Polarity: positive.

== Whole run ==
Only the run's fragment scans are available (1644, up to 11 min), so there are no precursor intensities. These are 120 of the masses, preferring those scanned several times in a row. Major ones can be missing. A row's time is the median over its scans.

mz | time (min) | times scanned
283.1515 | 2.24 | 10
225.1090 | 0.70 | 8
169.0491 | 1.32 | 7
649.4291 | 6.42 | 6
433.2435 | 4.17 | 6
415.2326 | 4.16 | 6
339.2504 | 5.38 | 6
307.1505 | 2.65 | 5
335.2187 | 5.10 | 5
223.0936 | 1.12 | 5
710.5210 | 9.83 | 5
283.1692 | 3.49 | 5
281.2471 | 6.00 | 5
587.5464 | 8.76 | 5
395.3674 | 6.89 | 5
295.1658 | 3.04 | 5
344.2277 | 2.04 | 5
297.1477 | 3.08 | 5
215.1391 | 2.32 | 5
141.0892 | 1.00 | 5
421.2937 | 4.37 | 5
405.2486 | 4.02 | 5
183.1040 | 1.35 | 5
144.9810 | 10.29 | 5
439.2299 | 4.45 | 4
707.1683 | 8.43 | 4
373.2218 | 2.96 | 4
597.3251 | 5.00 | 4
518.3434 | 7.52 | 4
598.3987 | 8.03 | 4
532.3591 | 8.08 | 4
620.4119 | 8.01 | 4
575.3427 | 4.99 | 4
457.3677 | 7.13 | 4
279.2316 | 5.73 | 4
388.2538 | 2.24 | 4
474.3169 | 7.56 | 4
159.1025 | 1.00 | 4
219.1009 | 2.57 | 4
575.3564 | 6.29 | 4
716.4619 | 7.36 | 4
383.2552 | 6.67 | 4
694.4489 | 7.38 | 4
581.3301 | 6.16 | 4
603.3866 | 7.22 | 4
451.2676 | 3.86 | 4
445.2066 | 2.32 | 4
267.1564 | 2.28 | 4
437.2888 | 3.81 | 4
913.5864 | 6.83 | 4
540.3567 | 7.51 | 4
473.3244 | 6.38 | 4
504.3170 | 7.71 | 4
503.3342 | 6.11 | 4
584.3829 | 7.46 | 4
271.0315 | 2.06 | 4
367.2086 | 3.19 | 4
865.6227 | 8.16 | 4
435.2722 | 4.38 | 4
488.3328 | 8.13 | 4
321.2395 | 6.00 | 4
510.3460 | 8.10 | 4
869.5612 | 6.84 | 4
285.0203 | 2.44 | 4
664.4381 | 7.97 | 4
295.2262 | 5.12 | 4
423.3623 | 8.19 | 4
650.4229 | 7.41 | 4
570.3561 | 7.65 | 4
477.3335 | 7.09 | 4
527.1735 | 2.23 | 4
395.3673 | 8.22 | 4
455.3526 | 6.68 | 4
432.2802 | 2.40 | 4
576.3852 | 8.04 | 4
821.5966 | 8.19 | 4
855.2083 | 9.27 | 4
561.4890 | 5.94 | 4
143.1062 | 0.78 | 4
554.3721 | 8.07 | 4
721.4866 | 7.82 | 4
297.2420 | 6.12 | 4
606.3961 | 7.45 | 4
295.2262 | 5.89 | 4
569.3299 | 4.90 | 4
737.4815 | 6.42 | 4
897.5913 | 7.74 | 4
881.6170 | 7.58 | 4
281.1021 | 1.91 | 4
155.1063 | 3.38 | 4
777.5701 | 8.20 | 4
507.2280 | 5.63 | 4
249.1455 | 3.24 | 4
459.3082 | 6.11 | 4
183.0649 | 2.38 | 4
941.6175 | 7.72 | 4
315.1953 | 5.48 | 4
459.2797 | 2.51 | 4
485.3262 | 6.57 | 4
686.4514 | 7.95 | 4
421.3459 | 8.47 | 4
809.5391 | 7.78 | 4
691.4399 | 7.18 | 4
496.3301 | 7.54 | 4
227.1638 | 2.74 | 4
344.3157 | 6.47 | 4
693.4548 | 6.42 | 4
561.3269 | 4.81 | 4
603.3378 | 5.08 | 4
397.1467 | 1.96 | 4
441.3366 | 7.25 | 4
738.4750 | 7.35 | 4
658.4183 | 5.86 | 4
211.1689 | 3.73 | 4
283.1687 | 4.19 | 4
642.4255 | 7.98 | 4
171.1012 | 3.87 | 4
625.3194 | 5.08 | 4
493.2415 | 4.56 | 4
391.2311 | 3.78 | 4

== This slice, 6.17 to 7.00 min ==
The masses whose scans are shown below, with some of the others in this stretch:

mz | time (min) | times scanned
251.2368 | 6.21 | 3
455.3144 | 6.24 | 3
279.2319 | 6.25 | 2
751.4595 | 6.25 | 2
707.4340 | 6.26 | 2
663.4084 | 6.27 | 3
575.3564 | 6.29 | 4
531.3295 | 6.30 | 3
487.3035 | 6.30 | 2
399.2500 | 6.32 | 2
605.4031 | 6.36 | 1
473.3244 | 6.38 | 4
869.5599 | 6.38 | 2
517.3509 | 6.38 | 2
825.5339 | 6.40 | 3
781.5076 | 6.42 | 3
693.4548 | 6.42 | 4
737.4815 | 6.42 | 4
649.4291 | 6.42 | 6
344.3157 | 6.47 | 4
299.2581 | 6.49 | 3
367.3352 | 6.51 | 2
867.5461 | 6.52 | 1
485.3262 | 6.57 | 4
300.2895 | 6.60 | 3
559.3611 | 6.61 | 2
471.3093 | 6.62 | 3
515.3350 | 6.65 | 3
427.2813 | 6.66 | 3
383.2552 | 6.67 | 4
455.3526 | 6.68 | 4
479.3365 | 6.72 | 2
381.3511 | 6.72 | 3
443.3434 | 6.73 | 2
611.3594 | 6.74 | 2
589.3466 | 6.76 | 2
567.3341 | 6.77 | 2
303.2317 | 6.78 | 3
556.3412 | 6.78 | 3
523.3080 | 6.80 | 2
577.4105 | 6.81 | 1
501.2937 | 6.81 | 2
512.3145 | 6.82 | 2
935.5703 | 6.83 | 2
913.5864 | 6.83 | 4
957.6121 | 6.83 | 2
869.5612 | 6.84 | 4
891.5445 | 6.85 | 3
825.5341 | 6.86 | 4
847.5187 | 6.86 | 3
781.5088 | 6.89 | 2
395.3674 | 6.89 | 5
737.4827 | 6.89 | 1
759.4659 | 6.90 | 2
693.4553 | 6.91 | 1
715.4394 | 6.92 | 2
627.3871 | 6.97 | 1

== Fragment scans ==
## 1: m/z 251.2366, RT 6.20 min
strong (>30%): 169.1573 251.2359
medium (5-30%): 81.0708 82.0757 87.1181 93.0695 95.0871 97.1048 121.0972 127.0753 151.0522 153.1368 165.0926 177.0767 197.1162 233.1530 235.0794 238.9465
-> Ion formula probably C17H31O+.

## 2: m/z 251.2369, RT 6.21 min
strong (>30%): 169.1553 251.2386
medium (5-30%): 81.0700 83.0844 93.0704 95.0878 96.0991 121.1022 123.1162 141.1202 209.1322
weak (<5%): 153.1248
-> Small ions: 123.1162 C9H15+, 93.0704 C7H9+, 81.0700 C6H9+.

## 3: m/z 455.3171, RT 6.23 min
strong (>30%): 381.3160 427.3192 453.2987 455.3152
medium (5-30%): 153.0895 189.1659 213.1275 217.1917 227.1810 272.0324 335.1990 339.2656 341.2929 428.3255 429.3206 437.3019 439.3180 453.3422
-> The ion is C29H43O4+. This scan alone may not settle the call.

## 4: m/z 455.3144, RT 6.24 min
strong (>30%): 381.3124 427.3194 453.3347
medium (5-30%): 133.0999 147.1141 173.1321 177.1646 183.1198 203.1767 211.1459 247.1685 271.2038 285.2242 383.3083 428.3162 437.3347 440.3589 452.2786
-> Precursor loses CO to 427.3194, C2H2O3 to 381.3124. Small ions: 173.1321 C13H17+.

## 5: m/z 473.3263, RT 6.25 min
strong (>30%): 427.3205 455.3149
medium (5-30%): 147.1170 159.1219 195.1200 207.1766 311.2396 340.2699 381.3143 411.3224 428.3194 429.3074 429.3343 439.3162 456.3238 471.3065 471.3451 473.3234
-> Likely formula C29H44O5 ([M+H]+, ion C29H45O5+).
Annotated peaks: 473.3234 C29H45O5+ precursor; 456.3238 C29H44O4+•; 455.3149 C29H43O4+ loss of H2O; 429.3343 C28H45O3+ loss of CO2; 427.3205 C28H43O3+ loss of CH2O2; 381.3143 C27H41O+ loss of C2H4O4; 147.1170 C11H15+

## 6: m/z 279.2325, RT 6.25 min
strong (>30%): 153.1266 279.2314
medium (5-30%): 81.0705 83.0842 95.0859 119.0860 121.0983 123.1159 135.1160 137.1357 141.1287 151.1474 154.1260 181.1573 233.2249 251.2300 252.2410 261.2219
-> Ion formula probably C18H31O2+.
Annotated peaks: 279.2314 C18H31O2+ precursor; 261.2219 C18H29O+ loss of H2O; 233.2249 C17H29+ loss of CH2O2; 153.1266 C10H17O+; 151.1474 C11H19+; 135.1160 C10H15+; 123.1159 C9H15+; 119.0860 C9H11+; 95.0859 C7H11+; 81.0705 C6H9+
Structure candidates for C18H32O3 [M+H-H2O]+, most likely first: Rhizobialide, CCCCCCC(=O)CCCCCCCC1CCC(=O)O1 (16%); none of these (84%)

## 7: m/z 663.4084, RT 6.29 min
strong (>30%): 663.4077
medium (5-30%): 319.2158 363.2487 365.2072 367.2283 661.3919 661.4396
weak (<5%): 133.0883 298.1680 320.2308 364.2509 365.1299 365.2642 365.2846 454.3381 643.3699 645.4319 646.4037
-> Ion formula probably C37H59O10+. Another ion of the same compound would help confirm this.

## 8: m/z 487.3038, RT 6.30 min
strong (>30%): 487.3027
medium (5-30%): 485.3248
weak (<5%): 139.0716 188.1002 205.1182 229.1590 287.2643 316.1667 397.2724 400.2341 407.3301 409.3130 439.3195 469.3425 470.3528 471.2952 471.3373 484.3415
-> Ion formula probably C27H44NaO6+. This scan alone may not settle the call.

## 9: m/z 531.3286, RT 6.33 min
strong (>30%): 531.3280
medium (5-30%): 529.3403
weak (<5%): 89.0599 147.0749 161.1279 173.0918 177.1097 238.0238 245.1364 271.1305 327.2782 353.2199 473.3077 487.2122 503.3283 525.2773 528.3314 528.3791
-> Small ions: 173.0918 C7H13N2O3+, 89.0599 C4H9O2+. Commonly read as 89.0599 (polyethylene glycol unit), though other structures fit.

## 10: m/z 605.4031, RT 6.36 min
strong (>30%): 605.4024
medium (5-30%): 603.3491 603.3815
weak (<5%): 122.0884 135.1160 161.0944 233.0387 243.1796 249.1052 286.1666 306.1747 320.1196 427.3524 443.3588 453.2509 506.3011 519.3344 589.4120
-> Small ions: 135.1160 C10H15+.

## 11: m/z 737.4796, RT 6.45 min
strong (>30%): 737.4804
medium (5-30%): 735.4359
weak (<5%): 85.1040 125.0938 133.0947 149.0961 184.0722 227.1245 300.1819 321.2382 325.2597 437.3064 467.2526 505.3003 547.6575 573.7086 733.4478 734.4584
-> Small ions: 149.0961 C10H13O+.

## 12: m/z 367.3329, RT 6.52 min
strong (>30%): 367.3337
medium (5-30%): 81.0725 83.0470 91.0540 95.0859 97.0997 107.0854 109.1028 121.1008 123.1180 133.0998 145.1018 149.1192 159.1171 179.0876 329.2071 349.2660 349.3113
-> Small ions: 159.1171 C12H15+, 121.1008 C9H13+, 107.0854 C8H11+, 95.0859 C7H11+, 91.0540 C7H7+. Commonly read as 91.0540 (benzyl or tropylium), though other structures fit.

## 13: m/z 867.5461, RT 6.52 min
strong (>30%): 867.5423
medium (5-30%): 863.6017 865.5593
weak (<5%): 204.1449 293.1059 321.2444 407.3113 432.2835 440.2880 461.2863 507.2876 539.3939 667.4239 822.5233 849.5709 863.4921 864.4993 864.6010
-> Precursor loses CH3NO to 822.5233.

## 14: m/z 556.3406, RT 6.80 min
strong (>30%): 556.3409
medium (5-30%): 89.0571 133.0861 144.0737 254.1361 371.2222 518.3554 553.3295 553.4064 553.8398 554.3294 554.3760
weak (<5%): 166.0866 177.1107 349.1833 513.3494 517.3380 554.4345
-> Small ions: 166.0866 C9H12NO2+, 133.0861 C6H13O3+. Commonly read as 133.0861 (polyethylene glycol unit), though other structures fit.

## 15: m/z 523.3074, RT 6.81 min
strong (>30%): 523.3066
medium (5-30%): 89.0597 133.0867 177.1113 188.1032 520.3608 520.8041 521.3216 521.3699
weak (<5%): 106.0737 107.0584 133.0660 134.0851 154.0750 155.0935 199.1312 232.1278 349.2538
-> Small ions: 89.0597 C4H9O2+. Commonly read as 89.0597 (polyethylene glycol unit), though other structures fit.

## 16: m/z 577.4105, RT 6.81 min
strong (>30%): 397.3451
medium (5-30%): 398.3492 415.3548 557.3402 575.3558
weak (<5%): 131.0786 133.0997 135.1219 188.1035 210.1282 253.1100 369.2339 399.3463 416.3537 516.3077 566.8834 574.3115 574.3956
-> Ion formula probably C34H57O7+. This scan alone may not settle the call.
Annotated peaks: 415.3548 C28H47O2+; 397.3451 C28H45O+
Structure candidates for C34H56O7 [M+H]+, most likely first: CC1CCC2(CC3CC4C5CCC6CC(OC7OC(CO)C(O)C(O)C7O)CCC6(C)C5CCC4(C)C3C2C)OC1 (10%); CC(C)C(C)CCC(C)C1CCC2C3CC=C4CC(OC5OC(CO)C(O)C(O)C5O)CCC4(C)C3C(=O)CC12C (9%); none of these (81%)

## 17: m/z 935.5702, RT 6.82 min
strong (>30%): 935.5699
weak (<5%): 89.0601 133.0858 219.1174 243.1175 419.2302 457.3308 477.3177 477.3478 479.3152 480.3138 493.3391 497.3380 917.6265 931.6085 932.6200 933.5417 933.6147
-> Small ions: 133.0858 C6H13O3+, 89.0601 C4H9O2+. Commonly read as 133.0858 (polyethylene glycol unit), 89.0601 (polyethylene glycol unit), though other structures fit.

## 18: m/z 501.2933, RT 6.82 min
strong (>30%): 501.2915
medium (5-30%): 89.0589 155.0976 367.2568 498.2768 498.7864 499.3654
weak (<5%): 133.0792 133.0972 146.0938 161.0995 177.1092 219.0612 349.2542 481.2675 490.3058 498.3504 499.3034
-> Small ions: 133.0972 C5H13N2O2+, 89.0589 C4H9O2+. Commonly read as 89.0589 (polyethylene glycol unit), though other structures fit.

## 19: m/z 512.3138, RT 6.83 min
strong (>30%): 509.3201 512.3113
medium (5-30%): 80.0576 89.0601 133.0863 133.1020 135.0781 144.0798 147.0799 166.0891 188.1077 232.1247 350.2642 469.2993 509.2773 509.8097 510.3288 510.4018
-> Small ions: 144.0798 C10H10N+, 133.0863 C6H13O3+, 89.0601 C4H9O2+. Commonly read as 133.0863 (polyethylene glycol unit), 89.0601 (polyethylene glycol unit), though other structures fit.

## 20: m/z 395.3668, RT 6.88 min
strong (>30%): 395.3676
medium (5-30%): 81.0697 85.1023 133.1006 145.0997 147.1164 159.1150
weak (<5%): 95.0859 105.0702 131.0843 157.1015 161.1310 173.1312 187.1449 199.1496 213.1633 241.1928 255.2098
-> Ion formula probably C29H47+.

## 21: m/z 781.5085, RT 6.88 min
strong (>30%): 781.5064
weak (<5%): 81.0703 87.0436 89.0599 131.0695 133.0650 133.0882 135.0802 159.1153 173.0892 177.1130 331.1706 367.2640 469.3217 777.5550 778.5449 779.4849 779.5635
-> Small ions: 135.0802 C9H11O+, 89.0599 C4H9O2+, 87.0436 C4H7O2+, 81.0703 C6H9+. Commonly read as 89.0599 (polyethylene glycol unit), though other structures fit.

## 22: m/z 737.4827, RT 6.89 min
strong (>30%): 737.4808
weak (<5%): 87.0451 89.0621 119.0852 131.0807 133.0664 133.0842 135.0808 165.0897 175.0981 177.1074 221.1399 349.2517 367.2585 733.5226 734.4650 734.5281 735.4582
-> Small ions: 135.0808 C9H11O+, 131.0807 C5H11N2O2+, 119.0852 C9H11+.

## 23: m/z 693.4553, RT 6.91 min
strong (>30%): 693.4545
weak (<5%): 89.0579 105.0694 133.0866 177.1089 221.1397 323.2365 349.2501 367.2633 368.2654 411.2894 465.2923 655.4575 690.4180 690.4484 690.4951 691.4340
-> Ion formula probably C34H70KO11+. Another ion of the same compound would help confirm this.

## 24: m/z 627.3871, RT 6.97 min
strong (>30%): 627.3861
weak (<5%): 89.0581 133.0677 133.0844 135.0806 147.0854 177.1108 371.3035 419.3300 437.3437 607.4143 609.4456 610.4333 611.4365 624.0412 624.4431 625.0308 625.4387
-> Ion formula probably C35H56NaO8+.

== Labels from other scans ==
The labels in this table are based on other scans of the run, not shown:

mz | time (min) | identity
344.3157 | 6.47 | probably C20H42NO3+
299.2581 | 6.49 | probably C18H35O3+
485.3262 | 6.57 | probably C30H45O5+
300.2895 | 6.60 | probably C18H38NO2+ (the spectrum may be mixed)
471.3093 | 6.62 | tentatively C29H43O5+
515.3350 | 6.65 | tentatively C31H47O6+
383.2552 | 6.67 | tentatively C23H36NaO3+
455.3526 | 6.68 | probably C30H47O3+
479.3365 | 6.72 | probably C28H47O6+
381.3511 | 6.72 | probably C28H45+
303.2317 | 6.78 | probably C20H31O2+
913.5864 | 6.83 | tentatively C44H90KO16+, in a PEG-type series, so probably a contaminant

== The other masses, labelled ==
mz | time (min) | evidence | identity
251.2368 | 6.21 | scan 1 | tentatively C17H31O+
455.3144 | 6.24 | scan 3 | probably C29H43O4+
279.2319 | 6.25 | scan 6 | tentatively C18H31O2+
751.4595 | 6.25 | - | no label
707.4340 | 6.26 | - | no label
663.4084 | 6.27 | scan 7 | tentatively C37H59O10+
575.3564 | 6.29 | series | probably an ethoxylated polymer, one of a series with steps of C2H4O
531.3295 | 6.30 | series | probably an ethoxylated polymer, one of a series with steps of C2H4O
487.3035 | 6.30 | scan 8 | tentatively C27H44NaO6+, in a PEG-type series, so probably a contaminant
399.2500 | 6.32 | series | probably an ethoxylated polymer, one of a series with steps of C2H4O
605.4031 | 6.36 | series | probably an ethoxylated polymer, one of a series with steps of C2H4O
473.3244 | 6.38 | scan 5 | probably C29H44O5 [M+H]+
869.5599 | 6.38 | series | probably an ethoxylated polymer, one of a series with steps of C2H4O
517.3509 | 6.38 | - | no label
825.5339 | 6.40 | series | probably an ethoxylated polymer, one of a series with steps of C2H4O
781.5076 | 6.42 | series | probably an ethoxylated polymer, one of a series with steps of C2H4O
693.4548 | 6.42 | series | probably an ethoxylated polymer, one of a series with steps of C2H4O
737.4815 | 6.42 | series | probably an ethoxylated polymer, one of a series with steps of C2H4O
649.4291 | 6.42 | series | probably an ethoxylated polymer, one of a series with steps of C2H4O
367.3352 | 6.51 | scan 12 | no label
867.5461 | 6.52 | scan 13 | no label
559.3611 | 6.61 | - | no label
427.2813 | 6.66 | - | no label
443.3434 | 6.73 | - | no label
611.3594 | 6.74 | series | probably an ethoxylated polymer, one of a series with steps of C2H4O
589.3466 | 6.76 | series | probably an ethoxylated polymer, one of a series with steps of C2H4O
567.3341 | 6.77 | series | probably an ethoxylated polymer, one of a series with steps of C2H4O
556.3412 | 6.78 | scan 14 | no label
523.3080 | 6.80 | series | probably an ethoxylated polymer, one of a series with steps of C2H4O
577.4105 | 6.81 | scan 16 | tentatively C34H57O7+
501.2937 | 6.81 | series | probably an ethoxylated polymer, one of a series with steps of C2H4O
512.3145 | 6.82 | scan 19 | no label
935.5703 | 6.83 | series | probably an ethoxylated polymer, one of a series with steps of C2H4O
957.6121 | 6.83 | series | probably an ethoxylated polymer, one of a series with steps of C2H4O
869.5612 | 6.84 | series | probably an ethoxylated polymer, one of a series with steps of C2H4O
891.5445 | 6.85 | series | probably an ethoxylated polymer, one of a series with steps of C2H4O
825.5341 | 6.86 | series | probably an ethoxylated polymer, one of a series with steps of C2H4O
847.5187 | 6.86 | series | probably an ethoxylated polymer, one of a series with steps of C2H4O
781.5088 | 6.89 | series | probably an ethoxylated polymer, one of a series with steps of C2H4O
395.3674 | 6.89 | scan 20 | tentatively C29H47+
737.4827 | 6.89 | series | probably an ethoxylated polymer, one of a series with steps of C2H4O
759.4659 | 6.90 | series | probably an ethoxylated polymer, one of a series with steps of C2H4O
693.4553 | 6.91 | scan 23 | tentatively C34H70KO11+, in a PEG-type series, so probably a contaminant
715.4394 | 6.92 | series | probably an ethoxylated polymer, one of a series with steps of C2H4O
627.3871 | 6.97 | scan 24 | tentatively C35H56NaO8+, in a PEG-type series, so probably a contaminant